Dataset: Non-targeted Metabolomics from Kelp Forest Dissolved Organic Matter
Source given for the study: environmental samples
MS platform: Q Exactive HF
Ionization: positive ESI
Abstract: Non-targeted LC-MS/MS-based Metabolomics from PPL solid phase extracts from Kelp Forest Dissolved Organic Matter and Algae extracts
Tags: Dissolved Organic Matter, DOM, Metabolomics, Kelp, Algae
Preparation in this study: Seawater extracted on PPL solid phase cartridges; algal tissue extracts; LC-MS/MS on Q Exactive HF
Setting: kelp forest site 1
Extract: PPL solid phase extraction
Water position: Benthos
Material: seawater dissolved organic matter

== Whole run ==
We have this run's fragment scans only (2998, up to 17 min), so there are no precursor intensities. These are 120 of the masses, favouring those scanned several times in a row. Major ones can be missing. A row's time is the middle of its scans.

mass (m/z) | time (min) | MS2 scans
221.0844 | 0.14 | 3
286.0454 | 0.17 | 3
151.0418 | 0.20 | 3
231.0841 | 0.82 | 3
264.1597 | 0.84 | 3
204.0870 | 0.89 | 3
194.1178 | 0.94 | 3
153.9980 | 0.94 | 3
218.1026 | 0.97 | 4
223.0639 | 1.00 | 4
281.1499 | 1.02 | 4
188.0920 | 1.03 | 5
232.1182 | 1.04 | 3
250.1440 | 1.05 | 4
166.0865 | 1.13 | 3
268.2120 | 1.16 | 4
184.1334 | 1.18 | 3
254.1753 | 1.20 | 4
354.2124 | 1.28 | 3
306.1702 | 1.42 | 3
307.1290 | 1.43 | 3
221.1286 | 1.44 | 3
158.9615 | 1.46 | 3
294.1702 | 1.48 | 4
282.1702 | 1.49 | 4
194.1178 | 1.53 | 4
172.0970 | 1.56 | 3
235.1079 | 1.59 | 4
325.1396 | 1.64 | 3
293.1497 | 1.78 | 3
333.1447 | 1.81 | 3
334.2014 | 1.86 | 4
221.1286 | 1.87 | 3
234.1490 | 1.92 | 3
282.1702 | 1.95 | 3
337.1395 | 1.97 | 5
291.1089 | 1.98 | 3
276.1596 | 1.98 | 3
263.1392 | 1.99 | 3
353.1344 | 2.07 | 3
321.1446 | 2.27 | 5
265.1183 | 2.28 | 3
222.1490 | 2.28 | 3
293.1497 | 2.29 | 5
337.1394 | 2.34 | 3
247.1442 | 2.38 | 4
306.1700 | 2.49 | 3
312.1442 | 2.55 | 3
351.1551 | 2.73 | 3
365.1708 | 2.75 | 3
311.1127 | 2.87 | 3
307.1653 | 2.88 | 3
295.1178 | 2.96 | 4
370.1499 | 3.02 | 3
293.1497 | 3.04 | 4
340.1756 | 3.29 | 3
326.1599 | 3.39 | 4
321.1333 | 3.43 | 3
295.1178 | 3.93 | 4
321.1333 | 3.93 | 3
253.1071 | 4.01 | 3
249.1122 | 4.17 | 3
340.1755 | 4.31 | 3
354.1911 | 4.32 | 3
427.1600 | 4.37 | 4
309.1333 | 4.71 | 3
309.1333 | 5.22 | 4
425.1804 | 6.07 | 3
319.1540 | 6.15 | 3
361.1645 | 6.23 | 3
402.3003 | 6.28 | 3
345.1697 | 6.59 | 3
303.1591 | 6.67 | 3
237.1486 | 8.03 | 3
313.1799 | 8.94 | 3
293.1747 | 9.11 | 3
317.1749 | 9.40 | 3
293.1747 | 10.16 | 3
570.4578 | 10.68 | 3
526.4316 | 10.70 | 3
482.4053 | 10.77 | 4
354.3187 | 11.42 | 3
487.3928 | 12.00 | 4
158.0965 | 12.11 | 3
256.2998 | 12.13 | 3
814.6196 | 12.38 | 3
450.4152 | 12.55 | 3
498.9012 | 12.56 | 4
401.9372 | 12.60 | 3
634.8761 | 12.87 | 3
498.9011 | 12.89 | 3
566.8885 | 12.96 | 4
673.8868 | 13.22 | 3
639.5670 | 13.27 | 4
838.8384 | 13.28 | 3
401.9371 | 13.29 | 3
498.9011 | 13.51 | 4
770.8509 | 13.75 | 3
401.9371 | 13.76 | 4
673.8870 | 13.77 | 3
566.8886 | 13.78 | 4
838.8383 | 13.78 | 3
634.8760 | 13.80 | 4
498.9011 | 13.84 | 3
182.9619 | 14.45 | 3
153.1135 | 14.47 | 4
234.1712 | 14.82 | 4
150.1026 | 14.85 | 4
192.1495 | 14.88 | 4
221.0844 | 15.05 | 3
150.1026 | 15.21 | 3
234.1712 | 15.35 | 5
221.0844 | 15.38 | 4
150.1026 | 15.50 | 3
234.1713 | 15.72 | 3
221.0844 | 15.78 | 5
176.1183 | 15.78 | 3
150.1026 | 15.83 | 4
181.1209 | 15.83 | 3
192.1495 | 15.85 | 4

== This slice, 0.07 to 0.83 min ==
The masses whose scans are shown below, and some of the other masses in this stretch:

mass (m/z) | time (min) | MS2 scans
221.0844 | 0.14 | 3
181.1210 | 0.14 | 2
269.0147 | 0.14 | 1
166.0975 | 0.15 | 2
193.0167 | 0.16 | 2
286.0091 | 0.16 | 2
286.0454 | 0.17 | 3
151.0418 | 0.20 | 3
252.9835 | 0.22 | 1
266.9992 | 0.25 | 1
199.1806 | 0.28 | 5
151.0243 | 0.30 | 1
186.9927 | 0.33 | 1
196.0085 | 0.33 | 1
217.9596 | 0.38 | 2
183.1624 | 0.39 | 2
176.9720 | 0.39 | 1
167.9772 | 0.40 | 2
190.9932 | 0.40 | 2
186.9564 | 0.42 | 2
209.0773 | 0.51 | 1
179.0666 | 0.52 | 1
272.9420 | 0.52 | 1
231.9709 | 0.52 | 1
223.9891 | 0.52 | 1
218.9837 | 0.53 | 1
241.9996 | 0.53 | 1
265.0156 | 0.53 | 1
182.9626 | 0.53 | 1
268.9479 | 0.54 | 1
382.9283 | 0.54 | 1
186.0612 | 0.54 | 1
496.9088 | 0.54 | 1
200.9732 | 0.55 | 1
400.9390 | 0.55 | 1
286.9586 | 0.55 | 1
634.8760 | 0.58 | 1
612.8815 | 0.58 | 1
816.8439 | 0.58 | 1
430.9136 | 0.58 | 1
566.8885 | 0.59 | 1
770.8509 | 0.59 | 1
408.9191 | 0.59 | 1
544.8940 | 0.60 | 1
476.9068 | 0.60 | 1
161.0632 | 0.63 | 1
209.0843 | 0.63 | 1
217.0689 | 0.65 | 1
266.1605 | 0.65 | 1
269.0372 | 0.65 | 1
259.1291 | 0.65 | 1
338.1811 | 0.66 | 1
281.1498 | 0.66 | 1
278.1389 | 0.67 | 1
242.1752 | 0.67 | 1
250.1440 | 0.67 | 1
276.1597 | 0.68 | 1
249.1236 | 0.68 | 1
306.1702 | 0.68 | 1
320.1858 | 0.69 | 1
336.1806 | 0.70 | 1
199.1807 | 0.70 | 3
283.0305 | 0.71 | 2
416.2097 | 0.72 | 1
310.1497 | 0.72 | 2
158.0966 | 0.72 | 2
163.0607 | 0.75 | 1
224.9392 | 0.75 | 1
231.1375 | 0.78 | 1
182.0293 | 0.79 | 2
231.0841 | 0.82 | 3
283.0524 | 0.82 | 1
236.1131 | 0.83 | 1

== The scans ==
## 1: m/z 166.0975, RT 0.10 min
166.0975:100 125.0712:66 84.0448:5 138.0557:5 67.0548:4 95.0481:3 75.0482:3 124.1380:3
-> The ion is C8H12N3O+. (p = 0.93).
Peaks:
  166.0975: C8H12N3O+ (precursor)
  125.0712: C6H9N2O+
  84.0448: C4H6NO+
  67.0548: C5H7+

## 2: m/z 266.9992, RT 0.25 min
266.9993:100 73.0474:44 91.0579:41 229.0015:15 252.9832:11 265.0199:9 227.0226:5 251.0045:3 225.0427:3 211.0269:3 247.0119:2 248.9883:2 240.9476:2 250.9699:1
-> Likely metal adduct ion. (p = 0.59)

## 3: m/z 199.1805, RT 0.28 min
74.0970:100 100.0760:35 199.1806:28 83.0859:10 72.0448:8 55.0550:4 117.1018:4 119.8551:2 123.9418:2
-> C11H23N2O+; most likely C11H22N2O as [M+H]+. No structure assigned. (p = 0.96). Likely class: Organic carbonic acids and derivatives.
Peaks:
  199.1806: C11H23N2O+ (precursor)
  100.0760: C5H10NO+
  83.0859: C6H11+
  74.0970: C4H12N+
  72.0448: C3H6NO+
  55.0550: C4H7+
Chance of each structure for C11H22N2O [M+H]+:
  3-cyclohexyl-1,1-diethylurea, CCN(CC)C(=O)NC1CCCCC1 20%
  something else 80%

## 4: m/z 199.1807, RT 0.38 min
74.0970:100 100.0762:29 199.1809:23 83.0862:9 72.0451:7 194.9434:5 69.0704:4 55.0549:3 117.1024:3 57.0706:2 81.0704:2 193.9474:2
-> C11H23N2O+; most likely C11H22N2O as [M+H]+. No structure assigned. (p = 0.95). Likely class: Organic carbonic acids and derivatives.
Peaks:
  199.1809: C11H23N2O+ (precursor)
  100.0762: C5H10NO+
  83.0862: C6H11+
  74.0970: C4H12N+
  72.0451: C3H6NO+
Chance of each structure for C11H22N2O [M+H]+:
  3-cyclohexyl-1,1-diethylurea, CCN(CC)C(=O)NC1CCCCC1 20%
  something else 80%

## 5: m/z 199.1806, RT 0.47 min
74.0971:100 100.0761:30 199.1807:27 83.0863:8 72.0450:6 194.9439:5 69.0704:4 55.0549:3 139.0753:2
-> C11H23N2O+; most likely C11H22N2O as [M+H]+. No structure assigned. (p = 0.95). Likely class: Organic carbonic acids and derivatives.
Peaks:
  199.1807: C11H23N2O+ (precursor)
  100.0761: C5H10NO+
  83.0863: C6H11+
  74.0971: C4H12N+
  72.0450: C3H6NO+
  69.0704: C5H9+
Chance of each structure for C11H22N2O [M+H]+:
  3-cyclohexyl-1,1-diethylurea, CCN(CC)C(=O)NC1CCCCC1 20%
  something else 80%

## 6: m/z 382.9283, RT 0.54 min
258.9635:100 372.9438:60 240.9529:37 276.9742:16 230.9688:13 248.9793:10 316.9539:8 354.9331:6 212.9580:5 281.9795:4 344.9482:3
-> Likely inorganic or metal-containing ion. (p = 0.80)

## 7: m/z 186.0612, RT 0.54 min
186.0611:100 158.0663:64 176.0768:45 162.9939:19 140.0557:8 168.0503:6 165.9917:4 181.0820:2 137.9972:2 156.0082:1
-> Neutral losses: CO to 158.0663, CH2O2 to 140.0557. Formula: undetermined. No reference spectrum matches.

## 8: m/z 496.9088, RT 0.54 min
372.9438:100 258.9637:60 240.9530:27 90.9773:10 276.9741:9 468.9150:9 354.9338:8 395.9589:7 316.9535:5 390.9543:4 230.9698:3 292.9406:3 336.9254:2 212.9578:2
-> Likely inorganic or metal-containing ion. (p = 0.80)

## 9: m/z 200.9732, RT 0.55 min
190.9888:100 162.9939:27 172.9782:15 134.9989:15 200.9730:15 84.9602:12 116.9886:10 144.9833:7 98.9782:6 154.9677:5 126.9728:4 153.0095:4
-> Probably not a sample metabolite as such: calcium adduct ion, CaC8H3NO3+. (p = 0.93)

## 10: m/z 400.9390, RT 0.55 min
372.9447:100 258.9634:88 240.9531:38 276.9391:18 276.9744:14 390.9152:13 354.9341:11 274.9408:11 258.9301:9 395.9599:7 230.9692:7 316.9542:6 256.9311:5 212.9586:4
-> Likely inorganic or metal-containing ion. (p = 0.80)

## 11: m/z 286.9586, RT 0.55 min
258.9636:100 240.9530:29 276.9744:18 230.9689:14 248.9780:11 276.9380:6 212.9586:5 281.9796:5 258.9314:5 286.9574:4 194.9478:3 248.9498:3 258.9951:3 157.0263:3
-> Likely inorganic or metal-containing ion. (p = 0.80)

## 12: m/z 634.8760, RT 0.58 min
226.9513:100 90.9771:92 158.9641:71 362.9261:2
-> Likely salt cluster ion. (p = 0.80)

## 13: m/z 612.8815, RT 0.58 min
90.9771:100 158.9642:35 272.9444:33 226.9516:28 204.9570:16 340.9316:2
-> Likely inorganic or metal-containing ion. (p = 0.80)

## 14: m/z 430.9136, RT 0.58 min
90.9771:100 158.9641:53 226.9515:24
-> Likely salt cluster ion. (p = 0.84)

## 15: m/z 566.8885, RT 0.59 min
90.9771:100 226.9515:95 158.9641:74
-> Likely salt cluster ion. (p = 0.80)

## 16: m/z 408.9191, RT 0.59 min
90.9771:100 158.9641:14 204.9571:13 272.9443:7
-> Likely inorganic or metal-containing ion. (p = 0.80)

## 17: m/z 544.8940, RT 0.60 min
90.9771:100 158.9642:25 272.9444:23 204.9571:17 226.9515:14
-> Likely inorganic or metal-containing ion. (p = 0.80)

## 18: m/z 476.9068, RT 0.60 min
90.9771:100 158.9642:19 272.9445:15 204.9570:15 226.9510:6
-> Likely inorganic or metal-containing ion. (p = 0.80)

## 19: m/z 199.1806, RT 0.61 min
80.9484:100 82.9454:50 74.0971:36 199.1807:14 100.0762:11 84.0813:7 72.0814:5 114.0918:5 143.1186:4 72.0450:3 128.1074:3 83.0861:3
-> Best ion formula, uncertain: C11H23N2O+. A better scan would help confirm this. Much of the strong signal is not assigned to this ion.

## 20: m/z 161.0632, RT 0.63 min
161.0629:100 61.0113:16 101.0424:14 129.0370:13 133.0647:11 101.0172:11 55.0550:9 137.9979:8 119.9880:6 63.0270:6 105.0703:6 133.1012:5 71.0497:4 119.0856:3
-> The ion is C7H13O2S+. Another ion of the same compound would help confirm this. (p = 0.97).
Peaks:
  161.0629: C7H13O2S+ (precursor)
  129.0370: C6H9OS+
  101.0424: C5H9S+
  71.0497: C4H7O+
  63.0270: C2H7S+
  61.0113: C2H5S+
  55.0550: C4H7+

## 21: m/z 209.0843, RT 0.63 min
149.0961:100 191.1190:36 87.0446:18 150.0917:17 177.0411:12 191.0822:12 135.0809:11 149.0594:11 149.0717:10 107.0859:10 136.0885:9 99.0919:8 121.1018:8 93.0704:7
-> Small ions: 121.1018 C9H13+, 107.0859 C8H11+, 93.0704 C7H9+, 87.0446 C4H7O2+. Formula: undetermined. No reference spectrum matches.

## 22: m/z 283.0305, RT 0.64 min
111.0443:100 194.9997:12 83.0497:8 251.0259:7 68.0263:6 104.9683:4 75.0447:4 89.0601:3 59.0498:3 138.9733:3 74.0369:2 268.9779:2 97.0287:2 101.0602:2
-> Tentative formulas, best first: C12H12ClN2O2S+ 0.63; C8H11O11+ 0.08. Top candidate: [M+H]+ of C12H11ClN2O2S. If C12H12ClN2O2S+: fragments: 194.9997 C5H8ClN2O2S+, 111.0443 C6H7O2+, 83.0497 C5H7O+. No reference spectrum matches.

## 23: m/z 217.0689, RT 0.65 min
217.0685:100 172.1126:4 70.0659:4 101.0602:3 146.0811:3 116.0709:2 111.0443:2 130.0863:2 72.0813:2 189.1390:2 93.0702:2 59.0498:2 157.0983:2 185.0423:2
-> Neutral losses: CH4O to 185.0423. Small ions: 111.0443 C6H7O2+, 101.0602 C5H9O2+, 93.0702 C7H9+. Formula: undetermined. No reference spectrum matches.

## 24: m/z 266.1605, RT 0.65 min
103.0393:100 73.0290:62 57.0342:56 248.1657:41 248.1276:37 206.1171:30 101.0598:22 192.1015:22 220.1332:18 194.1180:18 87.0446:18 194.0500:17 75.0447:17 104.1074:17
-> Neutral losses: C6H10O5 to 104.1074. Small ions: 104.1074 C5H14NO+, 103.0393 C4H7O3+, 101.0598 C5H9O2+, 87.0446 C4H7O2+, 75.0447 C3H7O2+, 73.0290 C3H5O2+. Possible markers: 104.1074 (choline). Formula: undetermined. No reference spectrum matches.

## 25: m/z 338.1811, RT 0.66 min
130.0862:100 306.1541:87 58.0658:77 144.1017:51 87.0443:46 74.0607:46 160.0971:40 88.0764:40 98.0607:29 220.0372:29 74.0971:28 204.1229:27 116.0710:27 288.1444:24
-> C14H28NO8+; most likely C14H27NO8 as [M+H]+. No structure assigned. (p = 0.96).
Peaks:
  288.1444: C13H22NO6+
  204.1229: C9H18NO4+
  160.0971: C7H14NO3+
  144.1017: C7H14NO2+
  130.0862: C6H12NO2+
  116.0710: C5H10NO2+
  98.0607: C5H8NO+
  88.0764: C4H10NO+
  87.0443: C4H7O2+
  74.0971: C4H12N+
  74.0607: C3H8NO+
  58.0658: C3H8N+

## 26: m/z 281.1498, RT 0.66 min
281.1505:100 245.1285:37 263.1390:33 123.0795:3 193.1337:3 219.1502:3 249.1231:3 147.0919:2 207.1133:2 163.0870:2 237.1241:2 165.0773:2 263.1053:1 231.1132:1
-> The ion is C14H21N2O4+. (p = 0.99).
Peaks:
  281.1505: C14H21N2O4+ (precursor)
  263.1390: C14H19N2O3+
  249.1231: C13H17N2O3+
  245.1285: C14H17N2O2+
  237.1241: C12H17N2O3+
  219.1502: C13H19N2O+
  207.1133: C11H15N2O2+
  193.1337: C11H17N2O+
  163.0870: C9H11N2O+
  147.0919: C9H11N2+

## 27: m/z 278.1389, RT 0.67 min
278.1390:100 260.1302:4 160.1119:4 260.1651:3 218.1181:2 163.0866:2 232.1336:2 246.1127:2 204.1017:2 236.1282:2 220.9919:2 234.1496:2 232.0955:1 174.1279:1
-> Best ion formula, uncertain: C15H20NO4+. (p = 0.86).
Peaks:
  278.1390: C15H20NO4+ (precursor)
  246.1127: C14H16NO3+
  236.1282: C13H18NO3+
  234.1496: C14H20NO2+
  232.1336: C14H18NO2+
  218.1181: C13H16NO2+
  204.1017: C12H14NO2+
  174.1279: C12H16N+
  160.1119: C11H14N+

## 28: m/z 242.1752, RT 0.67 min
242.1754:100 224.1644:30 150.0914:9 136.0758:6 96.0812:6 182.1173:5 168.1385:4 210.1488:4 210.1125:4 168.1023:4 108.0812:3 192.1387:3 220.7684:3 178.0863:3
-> C13H24NO3+; most likely C13H23NO3 as [M+H]+. No structure assigned. (p = 0.76).
Peaks:
  242.1754: C13H24NO3+ (precursor)
  224.1644: C13H22NO2+
  210.1488: C12H20NO2+
  192.1387: C12H18NO+
  182.1173: C10H16NO2+
  168.1385: C10H18NO+
  168.1023: C9H14NO2+
  108.0812: C7H10N+
  96.0812: C6H10N+

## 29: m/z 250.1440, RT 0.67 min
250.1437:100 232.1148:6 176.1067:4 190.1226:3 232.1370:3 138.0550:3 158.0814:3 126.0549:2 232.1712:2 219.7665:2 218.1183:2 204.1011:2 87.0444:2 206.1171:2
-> Best ion formula, uncertain: C14H20NO3+. (p = 0.86).
Peaks:
  250.1437: C14H20NO3+ (precursor)
  218.1183: C13H16NO2+
  206.1171: C12H16NO2+
  190.1226: C12H16NO+
  176.1067: C11H14NO+
  158.0814: C7H12NO3+
  138.0550: C7H8NO2+
  126.0549: C6H8NO2+
  87.0444: C4H7O2+

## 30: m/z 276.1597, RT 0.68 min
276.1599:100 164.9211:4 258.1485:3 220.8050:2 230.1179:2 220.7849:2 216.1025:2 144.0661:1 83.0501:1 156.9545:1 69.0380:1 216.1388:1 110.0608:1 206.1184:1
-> Best ion formula, uncertain: C16H22NO3+. (p = 0.70).
Peaks:
  276.1599: C16H22NO3+ (precursor)
  258.1485: C16H20NO2+
  230.1179: C14H16NO2+
  216.1388: C14H18NO+
  216.1025: C13H14NO2+
  206.1184: C12H16NO2+
  144.0661: C6H10NO3+
  110.0608: C6H8NO+
  83.0501: C5H7O+

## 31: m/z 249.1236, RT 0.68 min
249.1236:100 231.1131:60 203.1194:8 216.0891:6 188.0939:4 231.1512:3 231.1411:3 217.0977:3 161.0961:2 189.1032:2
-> C13H17N2O3+; most likely C13H16N2O3 as [M+H]+. No structure assigned. (p = 0.90).
Peaks:
  249.1236: C13H17N2O3+ (precursor)
  231.1131: C13H15N2O2+
  217.0977: C12H13N2O2+
  216.0891: C12H12N2O2+•
Chance of each structure for C13H16N2O3 [M+H]+:
  Cc1c(N)c(O)c2c(C)c3n(c2c1O)CCC3O 5%
  Cc1c(CO)c2c(n1C)C(=O)C=C(N(C)C)C2=O 5%
  CC1=C(N2CC2)C(=O)C(CCO)=C(N2CC2)C1=O 3%
  something else 87%

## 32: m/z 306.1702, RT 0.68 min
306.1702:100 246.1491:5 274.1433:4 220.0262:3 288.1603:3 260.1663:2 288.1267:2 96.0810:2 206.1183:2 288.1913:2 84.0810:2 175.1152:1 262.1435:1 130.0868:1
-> The ion is C17H24NO4+.

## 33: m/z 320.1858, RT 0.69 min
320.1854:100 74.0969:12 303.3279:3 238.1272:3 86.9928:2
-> Best ion formula, uncertain: C18H26NO4+. (p = 0.82).
Peaks:
  320.1854: C18H26NO4+ (precursor)
  74.0969: C4H12N+

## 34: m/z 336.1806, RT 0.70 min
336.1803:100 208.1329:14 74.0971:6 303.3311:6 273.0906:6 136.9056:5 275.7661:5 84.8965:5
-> Best ion formula, uncertain: C18H26NO5+.

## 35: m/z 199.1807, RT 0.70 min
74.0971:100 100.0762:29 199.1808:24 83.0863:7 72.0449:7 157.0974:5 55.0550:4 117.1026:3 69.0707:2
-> C11H23N2O+; most likely C11H22N2O as [M+H]+. No structure assigned. (p = 0.96). Likely class: Organic carbonic acids and derivatives.
Peaks:
  199.1808: C11H23N2O+ (precursor)
  100.0762: C5H10NO+
  83.0863: C6H11+
  74.0971: C4H12N+
  72.0449: C3H6NO+
Chance of each structure for C11H22N2O [M+H]+:
  3-cyclohexyl-1,1-diethylurea, CCN(CC)C(=O)NC1CCCCC1 20%
  something else 80%

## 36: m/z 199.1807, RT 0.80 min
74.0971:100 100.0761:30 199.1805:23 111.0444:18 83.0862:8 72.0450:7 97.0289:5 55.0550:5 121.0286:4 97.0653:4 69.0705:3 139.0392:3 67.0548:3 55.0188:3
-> C11H23N2O+; most likely C11H22N2O as [M+H]+. No structure assigned. (p = 0.93). Likely class: Organic carbonic acids and derivatives.
Peaks:
  199.1805: C11H23N2O+ (precursor)
  100.0761: C5H10NO+
  83.0862: C6H11+
  74.0971: C4H12N+
  72.0450: C3H6NO+
  55.0550: C4H7+
Chance of each structure for C11H22N2O [M+H]+:
  3-cyclohexyl-1,1-diethylurea, CCN(CC)C(=O)NC1CCCCC1 20%
  something else 80%

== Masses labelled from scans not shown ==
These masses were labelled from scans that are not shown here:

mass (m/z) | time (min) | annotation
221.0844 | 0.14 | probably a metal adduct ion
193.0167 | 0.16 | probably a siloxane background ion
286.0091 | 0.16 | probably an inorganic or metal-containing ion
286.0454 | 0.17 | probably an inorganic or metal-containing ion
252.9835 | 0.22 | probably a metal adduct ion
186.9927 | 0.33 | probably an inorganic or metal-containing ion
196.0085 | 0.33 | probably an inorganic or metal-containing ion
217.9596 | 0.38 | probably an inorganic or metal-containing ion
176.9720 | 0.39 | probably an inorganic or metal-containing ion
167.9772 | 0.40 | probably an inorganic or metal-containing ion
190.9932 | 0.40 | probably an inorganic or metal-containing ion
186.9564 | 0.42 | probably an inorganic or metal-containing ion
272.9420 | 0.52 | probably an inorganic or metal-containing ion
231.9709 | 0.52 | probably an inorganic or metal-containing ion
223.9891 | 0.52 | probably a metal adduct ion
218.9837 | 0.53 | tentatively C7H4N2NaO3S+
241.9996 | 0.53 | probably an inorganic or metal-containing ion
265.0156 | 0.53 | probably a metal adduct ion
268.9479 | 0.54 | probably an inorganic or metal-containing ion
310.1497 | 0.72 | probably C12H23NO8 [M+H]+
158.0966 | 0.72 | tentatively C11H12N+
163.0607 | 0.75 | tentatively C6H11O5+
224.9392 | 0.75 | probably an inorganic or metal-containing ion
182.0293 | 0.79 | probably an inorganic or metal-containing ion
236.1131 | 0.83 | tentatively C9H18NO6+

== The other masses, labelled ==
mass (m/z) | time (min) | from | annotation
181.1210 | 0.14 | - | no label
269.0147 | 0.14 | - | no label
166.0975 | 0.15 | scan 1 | C8H12N3O+
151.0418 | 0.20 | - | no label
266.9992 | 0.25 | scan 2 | probably a metal adduct ion
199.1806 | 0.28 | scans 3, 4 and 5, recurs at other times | probably C11H22N2O [M+H]+ (perhaps background, or a peak's tail)
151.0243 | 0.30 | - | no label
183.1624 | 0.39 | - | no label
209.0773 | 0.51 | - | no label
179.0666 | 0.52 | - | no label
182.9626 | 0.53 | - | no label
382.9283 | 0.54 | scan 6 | probably an inorganic or metal-containing ion
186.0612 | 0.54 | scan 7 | no label
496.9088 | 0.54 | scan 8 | probably an inorganic or metal-containing ion
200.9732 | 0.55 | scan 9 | probably a calcium adduct ion
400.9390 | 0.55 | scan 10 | probably an inorganic or metal-containing ion
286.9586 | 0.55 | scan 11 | probably an inorganic or metal-containing ion
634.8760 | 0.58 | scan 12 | probably a salt cluster ion
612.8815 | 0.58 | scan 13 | probably an inorganic or metal-containing ion
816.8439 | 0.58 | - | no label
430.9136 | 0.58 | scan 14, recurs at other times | probably a salt cluster ion (perhaps background, or a peak's tail)
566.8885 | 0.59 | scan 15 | probably a salt cluster ion
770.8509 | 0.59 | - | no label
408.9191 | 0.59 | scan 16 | probably an inorganic or metal-containing ion
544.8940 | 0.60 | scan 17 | probably an inorganic or metal-containing ion
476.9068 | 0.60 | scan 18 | probably an inorganic or metal-containing ion
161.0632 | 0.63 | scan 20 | probably C7H13O2S+
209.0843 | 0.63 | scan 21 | no label
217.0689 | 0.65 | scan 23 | no label
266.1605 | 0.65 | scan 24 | no label
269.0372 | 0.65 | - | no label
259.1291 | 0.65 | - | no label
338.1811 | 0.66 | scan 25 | probably C14H27NO8 [M+H]+
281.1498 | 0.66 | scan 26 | C14H21N2O4+
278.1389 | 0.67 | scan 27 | tentatively C15H20NO4+
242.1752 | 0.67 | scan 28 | probably C13H23NO3 [M+H]+
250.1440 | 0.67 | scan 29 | tentatively C14H20NO3+
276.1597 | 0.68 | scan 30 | tentatively C16H22NO3+
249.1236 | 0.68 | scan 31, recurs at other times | probably C13H16N2O3 [M+H]+ (perhaps background, or a peak's tail)
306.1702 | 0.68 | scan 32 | probably C17H24NO4+
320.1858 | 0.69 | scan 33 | tentatively C18H26NO4+
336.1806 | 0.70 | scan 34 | tentatively C18H26NO5+
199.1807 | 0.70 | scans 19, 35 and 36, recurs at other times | probably C11H22N2O [M+H]+ (perhaps background, or a peak's tail)
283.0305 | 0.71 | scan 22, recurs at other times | no label (perhaps background, or a peak's tail)
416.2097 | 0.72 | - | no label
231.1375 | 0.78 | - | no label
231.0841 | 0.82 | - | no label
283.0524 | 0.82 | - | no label